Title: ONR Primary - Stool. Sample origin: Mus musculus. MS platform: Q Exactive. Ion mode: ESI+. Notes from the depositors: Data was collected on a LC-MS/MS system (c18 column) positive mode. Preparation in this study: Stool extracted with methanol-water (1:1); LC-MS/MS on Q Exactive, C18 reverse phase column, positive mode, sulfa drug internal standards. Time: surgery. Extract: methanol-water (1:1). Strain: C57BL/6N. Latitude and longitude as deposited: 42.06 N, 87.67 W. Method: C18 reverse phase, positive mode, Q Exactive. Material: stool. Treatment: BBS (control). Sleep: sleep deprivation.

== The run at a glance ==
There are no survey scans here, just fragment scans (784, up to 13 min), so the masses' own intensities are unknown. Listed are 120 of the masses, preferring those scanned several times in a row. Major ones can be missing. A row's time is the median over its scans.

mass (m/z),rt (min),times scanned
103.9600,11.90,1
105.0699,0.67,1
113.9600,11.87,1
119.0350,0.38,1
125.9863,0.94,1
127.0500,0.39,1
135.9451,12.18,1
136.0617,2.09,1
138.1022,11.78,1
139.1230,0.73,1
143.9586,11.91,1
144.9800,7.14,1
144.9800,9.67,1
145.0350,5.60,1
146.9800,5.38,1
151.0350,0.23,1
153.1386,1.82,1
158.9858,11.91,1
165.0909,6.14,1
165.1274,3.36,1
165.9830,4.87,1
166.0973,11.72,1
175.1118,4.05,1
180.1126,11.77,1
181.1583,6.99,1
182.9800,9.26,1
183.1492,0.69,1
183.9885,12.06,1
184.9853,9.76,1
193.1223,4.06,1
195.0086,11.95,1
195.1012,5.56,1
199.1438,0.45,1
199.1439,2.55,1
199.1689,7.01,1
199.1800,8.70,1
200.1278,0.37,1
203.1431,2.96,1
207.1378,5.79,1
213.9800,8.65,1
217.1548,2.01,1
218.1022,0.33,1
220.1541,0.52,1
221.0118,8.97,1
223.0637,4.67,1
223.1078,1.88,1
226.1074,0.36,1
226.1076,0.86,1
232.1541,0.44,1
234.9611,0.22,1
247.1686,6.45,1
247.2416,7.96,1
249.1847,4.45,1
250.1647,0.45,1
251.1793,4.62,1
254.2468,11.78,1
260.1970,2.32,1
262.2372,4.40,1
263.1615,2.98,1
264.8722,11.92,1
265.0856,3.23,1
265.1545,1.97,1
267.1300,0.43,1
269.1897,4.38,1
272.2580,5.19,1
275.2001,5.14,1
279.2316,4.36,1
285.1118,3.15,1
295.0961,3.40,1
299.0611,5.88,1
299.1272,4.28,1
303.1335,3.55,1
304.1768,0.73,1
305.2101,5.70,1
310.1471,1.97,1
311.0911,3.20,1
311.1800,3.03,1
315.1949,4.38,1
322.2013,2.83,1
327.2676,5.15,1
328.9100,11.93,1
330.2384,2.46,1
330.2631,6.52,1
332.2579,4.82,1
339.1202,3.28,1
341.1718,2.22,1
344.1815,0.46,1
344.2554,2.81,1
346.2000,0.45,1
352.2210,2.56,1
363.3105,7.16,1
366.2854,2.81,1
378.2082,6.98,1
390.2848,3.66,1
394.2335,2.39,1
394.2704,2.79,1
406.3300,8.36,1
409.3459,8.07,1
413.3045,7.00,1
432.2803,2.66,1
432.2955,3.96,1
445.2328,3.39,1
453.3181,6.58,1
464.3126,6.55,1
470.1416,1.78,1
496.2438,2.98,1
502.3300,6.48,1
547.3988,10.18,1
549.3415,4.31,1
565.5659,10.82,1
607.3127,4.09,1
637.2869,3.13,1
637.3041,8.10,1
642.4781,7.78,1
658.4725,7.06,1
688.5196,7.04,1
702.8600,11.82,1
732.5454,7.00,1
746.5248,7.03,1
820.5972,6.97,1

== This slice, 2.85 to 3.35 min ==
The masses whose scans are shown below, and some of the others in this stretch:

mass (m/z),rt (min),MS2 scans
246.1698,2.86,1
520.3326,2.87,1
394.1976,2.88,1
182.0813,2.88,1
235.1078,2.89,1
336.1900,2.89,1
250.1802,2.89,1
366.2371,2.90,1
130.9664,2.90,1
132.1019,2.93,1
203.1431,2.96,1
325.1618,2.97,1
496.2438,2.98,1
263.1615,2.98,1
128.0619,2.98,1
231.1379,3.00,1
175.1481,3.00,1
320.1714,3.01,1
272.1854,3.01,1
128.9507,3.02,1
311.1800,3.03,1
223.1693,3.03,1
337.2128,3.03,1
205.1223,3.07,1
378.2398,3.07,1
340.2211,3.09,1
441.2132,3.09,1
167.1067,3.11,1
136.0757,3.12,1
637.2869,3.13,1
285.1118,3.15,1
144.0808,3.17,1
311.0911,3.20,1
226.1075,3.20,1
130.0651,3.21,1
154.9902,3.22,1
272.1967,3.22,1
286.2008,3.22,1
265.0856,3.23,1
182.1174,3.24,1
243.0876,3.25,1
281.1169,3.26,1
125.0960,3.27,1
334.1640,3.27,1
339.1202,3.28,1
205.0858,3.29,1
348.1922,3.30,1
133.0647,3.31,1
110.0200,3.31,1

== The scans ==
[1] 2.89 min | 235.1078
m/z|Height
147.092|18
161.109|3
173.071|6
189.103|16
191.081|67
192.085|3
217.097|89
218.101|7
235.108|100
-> Tentatively 4-(2-hydroxyethyl)-6,7-dimethyl-1H-quinoxaline-2,3-dione, Cc1cc2[nH]c(=O)c(=O)n(CCO)c2cc1C (C12H14N2O3, [M+H]+).
Assigned peaks: 235.108 = C12H15N2O3+ (precursor); 217.097 = C12H13N2O2+; 191.081 = C10H11N2O2+; 189.103 = C11H13N2O+; 173.071 = C10H9N2O+; 147.092 = C9H11N2+
Possible structures for C12H14N2O3 [M+H]+ (probability): 56% 4-(2-hydroxyethyl)-6,7-dimethyl-1H-quinoxaline-2,3-dione, Cc1cc2[nH]c(=O)c(=O)n(CCO)c2cc1C; 44% not listed

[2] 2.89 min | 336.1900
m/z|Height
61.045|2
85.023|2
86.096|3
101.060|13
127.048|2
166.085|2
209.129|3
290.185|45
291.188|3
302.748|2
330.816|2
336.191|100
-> Mass differences fit CH2O2 to 290.185. Small ions: 101.060 C5H9O2+, 86.096 C5H12N+. Ranked ion formulas (unconfirmed): C17H26N3O4+ 0.26.

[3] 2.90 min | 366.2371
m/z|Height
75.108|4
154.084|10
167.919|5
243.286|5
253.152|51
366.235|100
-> Tentative composition C17H33N3NaO4+. This scan alone may not settle the call.
Assigned peaks: 366.235 = C17H33N3NaO4+ (precursor); 253.152 = C11H22N2NaO3+; 154.084 = C6H13NNaO2+

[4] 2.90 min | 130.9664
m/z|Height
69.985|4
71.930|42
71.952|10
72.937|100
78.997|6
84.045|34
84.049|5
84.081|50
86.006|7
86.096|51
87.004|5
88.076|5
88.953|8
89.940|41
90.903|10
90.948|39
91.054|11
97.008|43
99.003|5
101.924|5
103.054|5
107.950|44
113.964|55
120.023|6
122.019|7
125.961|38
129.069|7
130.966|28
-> Reads as iron adduct ion (FeC2H5NO2+).

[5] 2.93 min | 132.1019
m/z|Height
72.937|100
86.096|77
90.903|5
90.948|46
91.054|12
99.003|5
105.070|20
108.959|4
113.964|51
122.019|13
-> Ion C6H14NO2+, likely [M+H]+ of C6H13NO2; structure open. Some main peaks are unassigned, so the spectrum may be mixed.

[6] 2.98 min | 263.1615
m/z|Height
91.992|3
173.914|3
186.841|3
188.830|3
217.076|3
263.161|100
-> Tentative composition C14H24NaO3+. Possibly formed in the source.

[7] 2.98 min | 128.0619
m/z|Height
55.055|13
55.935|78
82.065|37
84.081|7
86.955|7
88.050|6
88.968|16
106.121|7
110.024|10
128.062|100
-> Reads as inorganic or metal-containing ion. This scan alone may not settle the call.

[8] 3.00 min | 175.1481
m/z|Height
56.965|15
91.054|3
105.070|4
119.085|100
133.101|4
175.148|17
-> Composition C13H19+; not identified further. This scan alone may not settle the call.
Assigned peaks: 175.148 = C13H19+ (precursor); 119.085 = C9H11+
Possible structures for C13H20O [M+H-H2O]+ (probability): 11% 2,5,5-trimethyl-1,3,6,7-tetrahydronaphthalen-2-ol, CC1(O)CC=C2C(=CCCC2(C)C)C1; 3% CC1=CC2=CC(O)CC(C)(C)C2CC1 (in silico); 86% not listed

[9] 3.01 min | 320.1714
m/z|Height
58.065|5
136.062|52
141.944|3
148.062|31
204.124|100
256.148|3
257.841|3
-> Ion C15H22N5O3+, likely [M+H]+ of C15H21N5O3; structure open.
Assigned peaks: 204.124 = C10H14N5+; 148.062 = C6H6N5+; 136.062 = C5H6N5+; 58.065 = C3H8N+

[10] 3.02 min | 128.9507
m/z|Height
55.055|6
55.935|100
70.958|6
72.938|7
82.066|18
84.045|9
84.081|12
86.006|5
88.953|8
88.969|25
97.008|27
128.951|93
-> Reads as inorganic or metal-containing ion.

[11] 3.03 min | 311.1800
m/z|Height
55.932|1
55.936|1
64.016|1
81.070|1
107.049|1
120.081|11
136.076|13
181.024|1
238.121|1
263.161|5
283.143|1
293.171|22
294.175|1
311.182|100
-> Ranked ion formulas (unconfirmed): C12H27N2O7+ 0.87. The first would be C12H26N2O7 as [M+H]+. If C12H27N2O7+: assigned product ions: 293.171 C12H25N2O6+, 263.161 C11H23N2O5+, 136.076 C8H10NO+, 120.081 C8H10N+, 107.049 C7H7O+, 81.070 C6H9+.

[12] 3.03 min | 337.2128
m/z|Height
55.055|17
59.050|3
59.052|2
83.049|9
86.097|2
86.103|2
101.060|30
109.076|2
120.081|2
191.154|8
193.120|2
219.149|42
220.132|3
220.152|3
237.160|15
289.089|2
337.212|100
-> Tentative composition C18H29N2O4+. This scan alone may not settle the call.
Assigned peaks: 337.212 = C18H29N2O4+ (precursor); 237.160 = C13H21N2O2+; 220.132 = C13H18NO2+; 219.149 = C13H19N2O+; 191.154 = C12H19N2+; 120.081 = C8H10N+; 109.076 = C6H9N2+; 101.060 = C5H9O2+; 86.097 = C5H12N+; 83.049 = C5H7O+; 59.050 = C3H7O+; 55.055 = C4H7+

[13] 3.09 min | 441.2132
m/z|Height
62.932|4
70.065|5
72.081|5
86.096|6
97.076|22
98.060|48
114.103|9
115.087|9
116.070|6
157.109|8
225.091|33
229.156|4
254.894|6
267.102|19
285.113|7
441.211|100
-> Ion C23H29N4O5+, likely [M+H]+ of C23H28N4O5; structure open.
Assigned peaks: 441.211 = C23H29N4O5+ (precursor); 285.113 = C17H17O4+; 267.102 = C17H15O3+; 225.091 = C15H13O2+; 157.109 = C6H13N4O+; 116.070 = C5H10NO2+; 115.087 = C5H11N2O+; 114.103 = C5H12N3+; 98.060 = C5H8NO+; 97.076 = C5H9N2+; 86.096 = C5H12N+; 72.081 = C4H10N+; 70.065 = C4H8N+
Possible structures for C23H28N4O5 [M+H]+ (probability): 13% N=C(N)NCCCCNC(=O)C1c2cc(CCC(=O)O)ccc2OC1c1ccc(O)cc1 (in silico); 3% N=C(N)NCCCCNC(=O)C1C(c2ccc(O)cc2)C(C(=O)O)C1c1ccc(O)cc1 (in silico); 84% not listed

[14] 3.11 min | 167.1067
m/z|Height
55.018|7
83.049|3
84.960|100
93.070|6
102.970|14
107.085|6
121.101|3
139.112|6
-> Composition C10H15O2+; not identified further. Some main peaks are unassigned, so the spectrum may be mixed.

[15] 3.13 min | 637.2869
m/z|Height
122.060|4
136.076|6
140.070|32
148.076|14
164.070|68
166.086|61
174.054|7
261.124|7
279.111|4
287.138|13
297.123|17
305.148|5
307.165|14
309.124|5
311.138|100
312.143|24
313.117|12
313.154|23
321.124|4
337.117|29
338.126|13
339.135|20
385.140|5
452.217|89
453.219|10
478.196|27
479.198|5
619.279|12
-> Tentative composition C33H41N4O9+. This scan alone may not settle the call.
Assigned peaks: 619.279 = C33H39N4O8+; 478.196 = C26H28N3O6+; 452.217 = C25H30N3O5+; 385.140 = C20H21N2O6+; 339.135 = C19H19N2O4+; 338.126 = C19H18N2O4+•; 337.117 = C19H17N2O4+; 313.154 = C18H21N2O3+; 313.117 = C17H17N2O4+; 311.138 = C18H19N2O3+; 309.124 = C18H17N2O3+; 307.165 = C16H23N2O4+; 297.123 = C17H17N2O3+; 287.138 = C16H19N2O3+; 261.124 = C14H17N2O3+; 174.054 = C10H8NO2+; 166.086 = C9H12NO2+; 164.070 = C9H10NO2+; 148.076 = C9H10NO+; 140.070 = C7H10NO2+; 136.076 = C8H10NO+

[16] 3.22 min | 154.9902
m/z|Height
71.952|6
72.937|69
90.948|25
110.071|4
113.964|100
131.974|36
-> Reads as inorganic or metal-containing ion.

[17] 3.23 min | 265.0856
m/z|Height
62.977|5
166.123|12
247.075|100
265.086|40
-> Tentative composition C17H13O3+.
Assigned peaks: 265.086 = C17H13O3+ (precursor); 247.075 = C17H11O2+

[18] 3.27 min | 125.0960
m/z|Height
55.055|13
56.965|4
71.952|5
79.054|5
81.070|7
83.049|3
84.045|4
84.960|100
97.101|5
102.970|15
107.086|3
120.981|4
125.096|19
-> Ion C8H13O+, likely [M+H]+ of C8H12O; structure open. Some main peaks are unassigned, so the spectrum may be mixed.

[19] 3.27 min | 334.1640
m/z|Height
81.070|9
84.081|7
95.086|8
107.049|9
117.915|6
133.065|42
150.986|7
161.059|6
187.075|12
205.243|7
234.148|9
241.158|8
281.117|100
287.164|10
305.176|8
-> Ion C18H24NO5+, likely [M+NH4]+ of C18H20O5; structure open.
Assigned peaks: 281.117 = C18H17O3+; 241.158 = C17H21O+; 234.148 = C14H20NO2+; 187.075 = C12H11O2+; 161.059 = C10H9O2+; 133.065 = C9H9O+; 107.049 = C7H7O+; 95.086 = C7H11+; 81.070 = C6H9+
Possible structures for C18H20O5 [M+NH4]+ (probability): 14% O=C(O)C(Cc1cccc(O)c1)C(CO)Cc1cccc(O)c1 (in silico); 86% not listed

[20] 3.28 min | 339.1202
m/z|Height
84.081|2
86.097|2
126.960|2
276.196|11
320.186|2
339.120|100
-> Elutes with scan 19, and together they fit one molecule, C18H20O5, as [M+NH4]+ there and [M+Na]+ here. Without that clue: Small ions: 86.097 C5H12N+, 84.081 C5H10N+. Often a marker: 86.097 (leucine or isoleucine immonium), 84.081 (lysine or pipecolate immonium); isomers are possible.

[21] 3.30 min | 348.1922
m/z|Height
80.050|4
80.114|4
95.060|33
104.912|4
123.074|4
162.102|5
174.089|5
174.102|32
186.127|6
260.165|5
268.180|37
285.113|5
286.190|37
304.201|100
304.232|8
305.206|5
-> Small ions: 174.102 C10H12N3+, 162.102 C9H12N3+, 95.060 C5H7N2+. Ranked ion formulas (unconfirmed): C18H26N3O4+ 0.16.

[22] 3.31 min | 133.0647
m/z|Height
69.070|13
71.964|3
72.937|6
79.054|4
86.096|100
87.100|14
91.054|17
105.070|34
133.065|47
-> Mass differences fit CO to 105.070, C2H2O to 91.054. Small ions: 105.070 C8H9+, 91.054 C7H7+, 86.096 C5H12N+, 69.070 C5H9+. Often a marker: 91.054 (benzyl or tropylium), 86.096 (leucine or isoleucine immonium); isomers are possible.

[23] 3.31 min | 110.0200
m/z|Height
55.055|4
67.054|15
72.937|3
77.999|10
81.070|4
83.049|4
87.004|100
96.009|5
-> Reads as inorganic or metal-containing ion. This scan alone may not settle the call.

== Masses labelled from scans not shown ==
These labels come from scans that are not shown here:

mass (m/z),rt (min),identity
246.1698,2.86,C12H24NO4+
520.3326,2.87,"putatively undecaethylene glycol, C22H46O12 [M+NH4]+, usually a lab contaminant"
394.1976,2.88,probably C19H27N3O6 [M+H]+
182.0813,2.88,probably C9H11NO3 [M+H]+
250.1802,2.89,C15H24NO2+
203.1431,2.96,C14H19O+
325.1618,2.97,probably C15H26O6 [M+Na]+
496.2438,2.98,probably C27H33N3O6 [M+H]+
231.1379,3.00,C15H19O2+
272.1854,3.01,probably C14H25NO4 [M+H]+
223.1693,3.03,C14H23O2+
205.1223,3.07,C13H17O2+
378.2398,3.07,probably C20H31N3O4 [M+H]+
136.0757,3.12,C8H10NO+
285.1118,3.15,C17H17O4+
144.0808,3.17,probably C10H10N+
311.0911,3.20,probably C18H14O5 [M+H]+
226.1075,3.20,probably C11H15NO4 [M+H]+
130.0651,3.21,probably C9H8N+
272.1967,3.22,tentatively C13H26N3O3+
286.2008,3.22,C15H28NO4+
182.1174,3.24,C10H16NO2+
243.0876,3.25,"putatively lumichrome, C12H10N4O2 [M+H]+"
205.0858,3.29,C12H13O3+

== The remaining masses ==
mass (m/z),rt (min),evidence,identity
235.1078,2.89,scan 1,"tentatively 4-(2-hydroxyethyl)-6,7-dimethyl-1H-quinoxaline-2,3-dione, C12H14N2O3 [M+H]+"
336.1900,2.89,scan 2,unlabelled
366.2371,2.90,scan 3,tentatively C17H33N3NaO4+
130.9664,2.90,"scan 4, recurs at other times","probably an iron adduct ion (perhaps background, or a peak's tail)"
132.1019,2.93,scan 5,probably C6H13NO2 [M+H]+ (the spectrum may be mixed)
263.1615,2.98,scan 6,tentatively C14H24NaO3+
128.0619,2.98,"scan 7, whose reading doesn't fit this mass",unlabelled
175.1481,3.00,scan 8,probably C13H19+
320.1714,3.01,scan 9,probably C15H21N5O3 [M+H]+
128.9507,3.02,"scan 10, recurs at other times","probably an inorganic or metal-containing ion (perhaps background, or a peak's tail)"
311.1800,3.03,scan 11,unlabelled
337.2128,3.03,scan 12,tentatively C18H29N2O4+
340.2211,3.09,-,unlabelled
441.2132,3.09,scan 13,probably C23H28N4O5 [M+H]+
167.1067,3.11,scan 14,probably C10H15O2+ (the spectrum may be mixed)
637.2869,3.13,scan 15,tentatively C33H41N4O9+
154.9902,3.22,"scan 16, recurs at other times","probably an inorganic or metal-containing ion (perhaps background, or a peak's tail)"
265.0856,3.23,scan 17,tentatively C17H13O3+
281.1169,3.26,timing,probably [M+H-2H2O]+ of the molecule that gives 334.1640 (C18H20O5)
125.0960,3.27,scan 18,probably C8H12O [M+H]+ (the spectrum may be mixed)
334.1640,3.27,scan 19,probably C18H20O5 [M+NH4]+
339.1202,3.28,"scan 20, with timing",probably [M+Na]+ of the molecule that gives 334.1640 (C18H20O5)
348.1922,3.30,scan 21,unlabelled
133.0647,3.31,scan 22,unlabelled
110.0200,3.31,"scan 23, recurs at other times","probably an inorganic or metal-containing ion (perhaps background, or a peak's tail)"

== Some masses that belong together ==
- At 3.27 min, 3 masses probably come from one molecule, C18H20O5: 334.1640 [M+NH4]+, 339.1202 [M+Na]+ and 281.1169 [M+H-2H2O]+.